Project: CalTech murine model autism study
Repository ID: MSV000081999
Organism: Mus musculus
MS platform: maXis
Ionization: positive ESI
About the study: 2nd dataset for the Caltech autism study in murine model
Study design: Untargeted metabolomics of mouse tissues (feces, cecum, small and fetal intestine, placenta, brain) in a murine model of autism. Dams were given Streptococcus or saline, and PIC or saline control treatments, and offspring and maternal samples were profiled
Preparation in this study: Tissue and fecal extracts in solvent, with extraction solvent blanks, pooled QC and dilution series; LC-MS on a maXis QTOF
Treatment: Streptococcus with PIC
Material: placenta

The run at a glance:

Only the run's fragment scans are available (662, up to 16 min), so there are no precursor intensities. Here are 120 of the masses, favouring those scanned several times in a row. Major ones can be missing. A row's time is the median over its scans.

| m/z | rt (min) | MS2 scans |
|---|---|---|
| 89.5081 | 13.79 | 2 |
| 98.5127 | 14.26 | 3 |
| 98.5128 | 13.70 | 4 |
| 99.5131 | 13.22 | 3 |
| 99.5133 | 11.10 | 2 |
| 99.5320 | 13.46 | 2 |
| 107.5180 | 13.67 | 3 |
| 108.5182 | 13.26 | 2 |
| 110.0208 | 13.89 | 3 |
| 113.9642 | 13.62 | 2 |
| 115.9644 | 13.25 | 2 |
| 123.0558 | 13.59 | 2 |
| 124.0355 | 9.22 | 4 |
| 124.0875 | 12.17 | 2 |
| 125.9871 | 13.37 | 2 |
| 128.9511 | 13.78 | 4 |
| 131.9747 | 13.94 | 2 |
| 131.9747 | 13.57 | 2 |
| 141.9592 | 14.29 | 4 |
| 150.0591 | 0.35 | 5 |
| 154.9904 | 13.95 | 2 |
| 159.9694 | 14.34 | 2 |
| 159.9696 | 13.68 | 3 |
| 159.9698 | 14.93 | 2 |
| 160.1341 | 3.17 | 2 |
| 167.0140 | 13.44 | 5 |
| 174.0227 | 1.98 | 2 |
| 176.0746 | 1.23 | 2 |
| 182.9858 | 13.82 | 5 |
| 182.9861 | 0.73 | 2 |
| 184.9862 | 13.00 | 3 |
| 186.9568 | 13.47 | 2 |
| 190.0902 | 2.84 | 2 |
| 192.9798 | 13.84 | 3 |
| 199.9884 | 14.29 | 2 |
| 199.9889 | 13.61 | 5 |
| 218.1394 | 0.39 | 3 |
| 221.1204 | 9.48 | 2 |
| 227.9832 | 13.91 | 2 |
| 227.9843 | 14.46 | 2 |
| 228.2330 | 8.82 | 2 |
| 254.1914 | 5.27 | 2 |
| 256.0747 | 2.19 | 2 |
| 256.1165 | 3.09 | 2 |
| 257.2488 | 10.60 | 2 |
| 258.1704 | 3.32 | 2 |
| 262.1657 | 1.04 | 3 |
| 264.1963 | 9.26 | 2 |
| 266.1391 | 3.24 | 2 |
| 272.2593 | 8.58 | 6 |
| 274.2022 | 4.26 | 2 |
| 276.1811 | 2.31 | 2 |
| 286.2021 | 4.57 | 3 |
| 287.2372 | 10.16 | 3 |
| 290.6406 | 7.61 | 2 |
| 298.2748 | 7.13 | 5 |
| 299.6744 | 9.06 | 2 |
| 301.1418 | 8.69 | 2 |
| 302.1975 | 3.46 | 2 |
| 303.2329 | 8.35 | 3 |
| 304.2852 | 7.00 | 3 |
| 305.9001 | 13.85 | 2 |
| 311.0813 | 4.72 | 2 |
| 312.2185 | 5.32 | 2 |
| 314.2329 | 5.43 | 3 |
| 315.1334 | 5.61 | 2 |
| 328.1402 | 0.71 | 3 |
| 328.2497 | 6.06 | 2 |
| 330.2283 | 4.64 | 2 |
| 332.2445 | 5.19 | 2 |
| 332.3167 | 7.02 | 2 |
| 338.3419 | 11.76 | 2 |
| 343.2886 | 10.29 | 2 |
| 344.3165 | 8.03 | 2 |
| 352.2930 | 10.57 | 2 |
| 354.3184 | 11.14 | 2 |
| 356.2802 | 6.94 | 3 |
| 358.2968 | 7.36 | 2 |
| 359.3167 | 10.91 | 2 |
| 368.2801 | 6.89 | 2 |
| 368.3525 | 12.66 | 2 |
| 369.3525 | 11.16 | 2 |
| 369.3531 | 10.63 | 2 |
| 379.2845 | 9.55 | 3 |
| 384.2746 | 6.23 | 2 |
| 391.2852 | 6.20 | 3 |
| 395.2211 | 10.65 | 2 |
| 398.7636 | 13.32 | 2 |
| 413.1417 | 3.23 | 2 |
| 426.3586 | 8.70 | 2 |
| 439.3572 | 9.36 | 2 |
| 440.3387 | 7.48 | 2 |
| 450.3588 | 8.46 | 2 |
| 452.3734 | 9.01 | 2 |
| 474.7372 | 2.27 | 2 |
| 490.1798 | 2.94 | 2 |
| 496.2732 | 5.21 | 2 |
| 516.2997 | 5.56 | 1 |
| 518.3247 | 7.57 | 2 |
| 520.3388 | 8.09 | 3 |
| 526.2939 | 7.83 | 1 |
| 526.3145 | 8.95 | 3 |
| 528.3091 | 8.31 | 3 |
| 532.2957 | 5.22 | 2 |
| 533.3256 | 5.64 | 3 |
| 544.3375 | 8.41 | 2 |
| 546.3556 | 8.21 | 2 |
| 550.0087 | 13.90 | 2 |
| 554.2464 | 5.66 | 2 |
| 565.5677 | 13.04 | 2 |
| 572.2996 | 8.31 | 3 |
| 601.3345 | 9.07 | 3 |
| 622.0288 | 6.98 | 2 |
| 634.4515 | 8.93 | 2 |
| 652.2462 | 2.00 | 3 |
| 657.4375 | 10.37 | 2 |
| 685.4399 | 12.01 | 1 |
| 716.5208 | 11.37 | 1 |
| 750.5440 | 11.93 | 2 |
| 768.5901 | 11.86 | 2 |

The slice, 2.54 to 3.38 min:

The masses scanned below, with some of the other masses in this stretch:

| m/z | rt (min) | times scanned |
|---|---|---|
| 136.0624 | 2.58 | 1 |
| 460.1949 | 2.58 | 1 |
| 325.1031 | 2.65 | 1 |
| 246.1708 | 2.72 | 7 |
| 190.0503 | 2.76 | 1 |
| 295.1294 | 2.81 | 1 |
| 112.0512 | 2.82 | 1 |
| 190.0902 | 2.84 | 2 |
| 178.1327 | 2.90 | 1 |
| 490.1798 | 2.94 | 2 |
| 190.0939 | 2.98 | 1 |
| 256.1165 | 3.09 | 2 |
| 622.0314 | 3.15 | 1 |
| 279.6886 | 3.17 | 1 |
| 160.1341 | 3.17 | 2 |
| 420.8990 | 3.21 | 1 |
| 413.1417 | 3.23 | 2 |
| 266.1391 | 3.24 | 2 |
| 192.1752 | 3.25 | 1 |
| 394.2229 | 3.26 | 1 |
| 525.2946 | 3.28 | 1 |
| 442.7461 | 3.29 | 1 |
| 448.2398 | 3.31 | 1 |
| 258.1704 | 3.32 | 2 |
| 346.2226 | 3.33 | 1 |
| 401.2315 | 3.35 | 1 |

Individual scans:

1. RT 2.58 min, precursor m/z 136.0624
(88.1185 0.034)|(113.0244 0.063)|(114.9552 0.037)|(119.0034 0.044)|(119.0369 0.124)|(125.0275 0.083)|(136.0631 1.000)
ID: Tentative composition C5H6N5+.

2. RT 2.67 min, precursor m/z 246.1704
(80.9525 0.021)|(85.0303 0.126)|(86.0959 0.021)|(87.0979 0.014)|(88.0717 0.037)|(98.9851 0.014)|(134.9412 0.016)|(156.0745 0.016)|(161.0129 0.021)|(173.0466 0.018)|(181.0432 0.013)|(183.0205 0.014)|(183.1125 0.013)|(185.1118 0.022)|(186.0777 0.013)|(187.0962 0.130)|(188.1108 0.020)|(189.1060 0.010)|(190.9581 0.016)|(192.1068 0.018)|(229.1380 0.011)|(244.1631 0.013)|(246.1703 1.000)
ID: Tentative composition C12H24NO4+.

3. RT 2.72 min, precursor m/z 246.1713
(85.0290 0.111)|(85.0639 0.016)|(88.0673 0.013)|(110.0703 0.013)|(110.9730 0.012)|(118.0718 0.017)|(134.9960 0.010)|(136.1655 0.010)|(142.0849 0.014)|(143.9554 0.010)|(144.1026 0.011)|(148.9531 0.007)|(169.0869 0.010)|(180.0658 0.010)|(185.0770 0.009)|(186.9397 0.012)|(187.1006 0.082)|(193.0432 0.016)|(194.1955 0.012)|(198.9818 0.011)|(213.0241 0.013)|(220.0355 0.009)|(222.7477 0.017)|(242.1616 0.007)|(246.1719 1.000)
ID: Tentative composition C12H24NO4+.

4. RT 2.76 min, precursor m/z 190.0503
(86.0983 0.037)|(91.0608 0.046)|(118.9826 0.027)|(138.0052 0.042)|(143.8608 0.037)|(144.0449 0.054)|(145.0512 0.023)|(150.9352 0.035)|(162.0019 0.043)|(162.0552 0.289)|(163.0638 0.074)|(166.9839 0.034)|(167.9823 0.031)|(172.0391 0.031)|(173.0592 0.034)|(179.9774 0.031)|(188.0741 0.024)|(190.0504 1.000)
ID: C10H8NO3+; most likely C10H7NO3 as [M+H]+. No structure assigned.

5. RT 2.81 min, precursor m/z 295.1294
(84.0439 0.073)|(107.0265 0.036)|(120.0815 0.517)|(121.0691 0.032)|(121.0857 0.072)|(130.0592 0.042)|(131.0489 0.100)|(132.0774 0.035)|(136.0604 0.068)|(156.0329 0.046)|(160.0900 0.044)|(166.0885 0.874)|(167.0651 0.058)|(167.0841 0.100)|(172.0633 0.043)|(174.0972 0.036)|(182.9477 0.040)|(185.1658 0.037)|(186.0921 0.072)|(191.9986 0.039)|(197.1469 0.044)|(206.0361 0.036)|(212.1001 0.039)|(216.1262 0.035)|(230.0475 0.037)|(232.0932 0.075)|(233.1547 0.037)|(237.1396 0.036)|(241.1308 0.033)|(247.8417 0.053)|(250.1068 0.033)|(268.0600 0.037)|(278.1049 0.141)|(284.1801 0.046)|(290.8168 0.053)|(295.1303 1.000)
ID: [M+H]+ of C14H18N2O5; best candidate, uncertain: Glutamylphenylalanine, NC(CCC(=O)NC(Cc1ccccc1)C(=O)O)C(=O)O.

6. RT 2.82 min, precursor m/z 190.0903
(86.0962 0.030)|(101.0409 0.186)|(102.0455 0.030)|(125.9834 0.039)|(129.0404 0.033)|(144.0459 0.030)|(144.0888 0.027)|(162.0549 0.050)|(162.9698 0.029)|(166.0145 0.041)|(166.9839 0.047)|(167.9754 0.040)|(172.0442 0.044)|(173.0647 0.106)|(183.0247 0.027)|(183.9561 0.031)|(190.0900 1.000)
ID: Tentative composition C8H16NO2S+. The call may need more than this one scan.

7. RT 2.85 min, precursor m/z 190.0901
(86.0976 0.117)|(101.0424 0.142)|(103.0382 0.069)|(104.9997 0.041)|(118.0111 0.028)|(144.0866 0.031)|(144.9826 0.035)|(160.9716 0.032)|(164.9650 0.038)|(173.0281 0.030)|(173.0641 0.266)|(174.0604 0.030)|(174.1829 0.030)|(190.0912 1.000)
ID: C8H16NO2S+; most likely C8H15NO2S as [M+H]+. No structure assigned. The call may need more than this one scan.
Assigned peaks:
86.0976: C5H12N+ (C3H4O2S lost)
101.0424: C5H9S+ (C3H7NO2 lost)
173.0641: C8H13O2S+ (NH3 lost)
190.0912: C8H16NO2S+ (precursor)
Possible structures for C8H15NO2S [M+H]+ (probability):
2-(2-methylpropyl)-1,3-thiazolidine-4-carboxylic acid, CC(C)CC1NC(C(=O)O)CS1 0.47
2-butan-2-yl-1,3-thiazolidine-4-carboxylic acid, CCC(C)C1NC(C(=O)O)CS1 0.03
other 0.50

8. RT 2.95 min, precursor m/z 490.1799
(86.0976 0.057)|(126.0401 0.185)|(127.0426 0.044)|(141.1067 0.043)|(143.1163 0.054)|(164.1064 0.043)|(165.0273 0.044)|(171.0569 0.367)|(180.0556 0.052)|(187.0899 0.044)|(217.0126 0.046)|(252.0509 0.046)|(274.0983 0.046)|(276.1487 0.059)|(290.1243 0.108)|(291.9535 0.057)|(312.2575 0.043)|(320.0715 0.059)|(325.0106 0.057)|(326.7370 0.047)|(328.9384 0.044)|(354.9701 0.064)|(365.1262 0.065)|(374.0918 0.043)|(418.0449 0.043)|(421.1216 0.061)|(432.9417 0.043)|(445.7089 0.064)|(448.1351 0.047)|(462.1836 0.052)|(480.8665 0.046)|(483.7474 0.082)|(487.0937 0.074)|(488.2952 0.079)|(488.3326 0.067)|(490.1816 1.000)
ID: Neutral losses: C3H6 to 448.1351. Low-mass fragments fit 86.0976 C5H12N+. Often a marker: 86.0976 (leucine or isoleucine immonium); isomers are possible. Formula: undetermined. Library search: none.

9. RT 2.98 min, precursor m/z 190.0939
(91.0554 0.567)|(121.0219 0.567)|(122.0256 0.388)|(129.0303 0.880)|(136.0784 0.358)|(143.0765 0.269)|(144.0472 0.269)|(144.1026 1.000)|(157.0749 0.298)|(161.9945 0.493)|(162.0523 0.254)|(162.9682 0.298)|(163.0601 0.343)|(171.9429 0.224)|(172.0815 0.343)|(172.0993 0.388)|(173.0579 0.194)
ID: Low-mass fragments fit 144.1026 C7H14NO2+. Formula: undetermined. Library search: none.

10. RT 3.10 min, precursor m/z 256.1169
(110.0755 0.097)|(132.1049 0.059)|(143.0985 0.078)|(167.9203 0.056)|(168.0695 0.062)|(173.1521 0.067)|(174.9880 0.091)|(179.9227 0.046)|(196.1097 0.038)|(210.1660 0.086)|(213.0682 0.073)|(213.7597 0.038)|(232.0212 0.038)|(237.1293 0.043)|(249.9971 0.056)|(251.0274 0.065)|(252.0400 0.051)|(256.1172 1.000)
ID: Tentative composition C10H19NNaO5+. This ion alone may not settle the call.

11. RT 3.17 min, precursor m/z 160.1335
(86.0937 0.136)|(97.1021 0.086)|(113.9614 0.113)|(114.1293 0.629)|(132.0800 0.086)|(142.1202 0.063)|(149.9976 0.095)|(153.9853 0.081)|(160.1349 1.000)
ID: Composition C8H18NO2+; not identified further. This scan alone may not settle the call.

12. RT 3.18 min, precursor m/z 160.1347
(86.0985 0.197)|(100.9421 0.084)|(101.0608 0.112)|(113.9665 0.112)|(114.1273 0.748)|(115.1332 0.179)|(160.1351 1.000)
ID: Neutral losses: C3H9N to 101.0608. Low-mass fragments fit 114.1273 C7H16N+, 101.0608 C5H9O2+. Formula: undetermined. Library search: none.

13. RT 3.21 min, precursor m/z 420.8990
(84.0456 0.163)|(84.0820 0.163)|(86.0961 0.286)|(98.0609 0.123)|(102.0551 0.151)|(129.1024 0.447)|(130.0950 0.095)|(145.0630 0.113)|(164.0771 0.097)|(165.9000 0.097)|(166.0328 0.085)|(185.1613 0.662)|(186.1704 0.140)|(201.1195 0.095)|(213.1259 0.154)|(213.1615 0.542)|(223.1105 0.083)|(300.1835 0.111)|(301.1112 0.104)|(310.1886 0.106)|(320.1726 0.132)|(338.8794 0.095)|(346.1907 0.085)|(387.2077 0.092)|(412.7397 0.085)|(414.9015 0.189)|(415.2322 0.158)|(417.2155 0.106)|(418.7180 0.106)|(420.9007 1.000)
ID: Low-mass fragments fit 102.0551 C4H8NO2+, 98.0609 C5H8NO+, 86.0961 C5H12N+, 84.0820 C5H10N+, 84.0456 C4H6NO+. Often a marker: 86.0961 (leucine or isoleucine immonium), 84.0820 (lysine or pipecolate immonium), 84.0456 (glutamate or glutamine fragment); isomers are possible. Formula: undetermined. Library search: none.

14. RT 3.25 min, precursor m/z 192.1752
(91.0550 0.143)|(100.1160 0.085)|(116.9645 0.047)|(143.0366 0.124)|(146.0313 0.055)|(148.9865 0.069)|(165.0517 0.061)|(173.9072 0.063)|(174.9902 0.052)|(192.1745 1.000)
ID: Tentative composition C13H22N+.

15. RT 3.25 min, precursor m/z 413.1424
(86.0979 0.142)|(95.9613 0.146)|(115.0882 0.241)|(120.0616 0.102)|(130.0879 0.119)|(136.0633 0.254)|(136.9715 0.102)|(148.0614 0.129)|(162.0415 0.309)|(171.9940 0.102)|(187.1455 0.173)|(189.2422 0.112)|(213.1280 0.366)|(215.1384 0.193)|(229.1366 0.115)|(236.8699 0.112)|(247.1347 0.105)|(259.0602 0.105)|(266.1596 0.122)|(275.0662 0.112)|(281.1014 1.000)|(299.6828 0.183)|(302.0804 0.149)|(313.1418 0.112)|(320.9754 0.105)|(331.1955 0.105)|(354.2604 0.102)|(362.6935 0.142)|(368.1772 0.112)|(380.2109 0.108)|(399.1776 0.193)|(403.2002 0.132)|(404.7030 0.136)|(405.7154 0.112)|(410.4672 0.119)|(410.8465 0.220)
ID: [M+H]+ of C15H20N6O8; probably N6-Threonylcarbamoyladenosine, CC(O)C(NC(=O)Nc1ncnc2c1ncn2C1OC(CO)C(O)C1O)C(=O)O or a near isomer.

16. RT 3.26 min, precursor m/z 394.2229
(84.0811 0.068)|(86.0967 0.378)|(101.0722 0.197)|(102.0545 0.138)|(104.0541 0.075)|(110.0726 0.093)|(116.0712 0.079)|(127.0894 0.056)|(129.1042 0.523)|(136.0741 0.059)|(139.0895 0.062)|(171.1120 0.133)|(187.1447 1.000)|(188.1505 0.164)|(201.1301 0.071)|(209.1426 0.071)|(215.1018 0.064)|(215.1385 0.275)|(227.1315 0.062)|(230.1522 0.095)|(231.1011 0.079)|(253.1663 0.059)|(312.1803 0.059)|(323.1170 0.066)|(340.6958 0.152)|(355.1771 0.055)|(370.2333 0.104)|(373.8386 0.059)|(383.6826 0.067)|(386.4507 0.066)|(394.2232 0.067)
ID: Low-mass fragments fit 116.0712 C5H10NO2+, 102.0545 C4H8NO2+, 101.0722 C4H9N2O+, 86.0967 C5H12N+, 84.0811 C5H10N+. Often a marker: 86.0967 (leucine or isoleucine immonium); isomers are possible. Formula: undetermined. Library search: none.

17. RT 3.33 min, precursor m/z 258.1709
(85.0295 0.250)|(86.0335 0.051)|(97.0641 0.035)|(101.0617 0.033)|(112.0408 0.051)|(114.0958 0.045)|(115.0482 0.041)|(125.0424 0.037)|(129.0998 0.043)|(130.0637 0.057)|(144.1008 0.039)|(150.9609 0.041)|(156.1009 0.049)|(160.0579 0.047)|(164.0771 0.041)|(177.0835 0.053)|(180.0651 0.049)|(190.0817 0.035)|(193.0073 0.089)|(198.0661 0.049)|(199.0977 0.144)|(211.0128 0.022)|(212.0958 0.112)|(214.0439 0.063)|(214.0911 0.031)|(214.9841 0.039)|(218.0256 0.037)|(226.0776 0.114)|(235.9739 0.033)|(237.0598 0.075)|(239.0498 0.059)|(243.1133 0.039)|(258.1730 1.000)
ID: Neutral losses: C3H9N to 199.0977. Low-mass fragments fit 85.0295 C4H5O2+. Formula: undetermined. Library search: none.

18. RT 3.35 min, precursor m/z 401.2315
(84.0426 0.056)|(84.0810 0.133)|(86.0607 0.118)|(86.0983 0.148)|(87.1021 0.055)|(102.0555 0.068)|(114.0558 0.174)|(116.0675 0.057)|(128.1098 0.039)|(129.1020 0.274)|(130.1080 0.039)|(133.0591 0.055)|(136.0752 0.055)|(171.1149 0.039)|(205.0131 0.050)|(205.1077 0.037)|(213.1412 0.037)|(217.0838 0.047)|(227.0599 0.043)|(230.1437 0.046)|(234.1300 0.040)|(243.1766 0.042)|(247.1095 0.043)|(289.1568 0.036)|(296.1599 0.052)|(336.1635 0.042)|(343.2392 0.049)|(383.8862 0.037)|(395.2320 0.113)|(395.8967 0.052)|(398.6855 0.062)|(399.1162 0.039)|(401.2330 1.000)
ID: Low-mass fragments fit 114.0558 C5H8NO2+, 102.0555 C4H8NO2+, 86.0607 C4H8NO+, 84.0810 C5H10N+. Often a marker: 84.0810 (lysine or pipecolate immonium); isomers are possible. Formula: undetermined. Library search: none.

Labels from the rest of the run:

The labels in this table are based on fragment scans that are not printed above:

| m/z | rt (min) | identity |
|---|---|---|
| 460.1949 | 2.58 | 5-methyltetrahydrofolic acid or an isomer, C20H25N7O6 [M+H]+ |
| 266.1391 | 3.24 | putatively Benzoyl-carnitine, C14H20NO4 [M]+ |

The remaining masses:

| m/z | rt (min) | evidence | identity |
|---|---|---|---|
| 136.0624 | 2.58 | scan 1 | tentatively C5H6N5+ |
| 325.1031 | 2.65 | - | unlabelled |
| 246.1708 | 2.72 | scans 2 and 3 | tentatively C12H24NO4+ |
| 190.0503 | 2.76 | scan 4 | probably C10H7NO3 [M+H]+ |
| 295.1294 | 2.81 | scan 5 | tentatively Glutamylphenylalanine, C14H18N2O5 [M+H]+ |
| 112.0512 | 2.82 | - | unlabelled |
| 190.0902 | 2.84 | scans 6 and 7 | probably C8H15NO2S [M+H]+ |
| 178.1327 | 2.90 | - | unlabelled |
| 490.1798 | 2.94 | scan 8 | unlabelled |
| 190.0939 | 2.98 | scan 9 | unlabelled |
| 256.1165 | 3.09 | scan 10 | tentatively C10H19NNaO5+ |
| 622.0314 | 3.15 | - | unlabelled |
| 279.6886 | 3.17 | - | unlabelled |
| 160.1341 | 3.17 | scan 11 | probably C8H18NO2+ |
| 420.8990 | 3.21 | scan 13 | unlabelled |
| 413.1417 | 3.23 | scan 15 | likely N6-Threonylcarbamoyladenosine or an isomer, C15H20N6O8 [M+H]+ |
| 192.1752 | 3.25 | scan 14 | tentatively C13H22N+ |
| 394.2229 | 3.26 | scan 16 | unlabelled |
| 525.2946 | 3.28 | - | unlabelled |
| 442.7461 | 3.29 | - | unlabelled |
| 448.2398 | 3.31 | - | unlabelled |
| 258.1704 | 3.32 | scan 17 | unlabelled |
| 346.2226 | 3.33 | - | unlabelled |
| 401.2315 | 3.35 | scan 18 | unlabelled |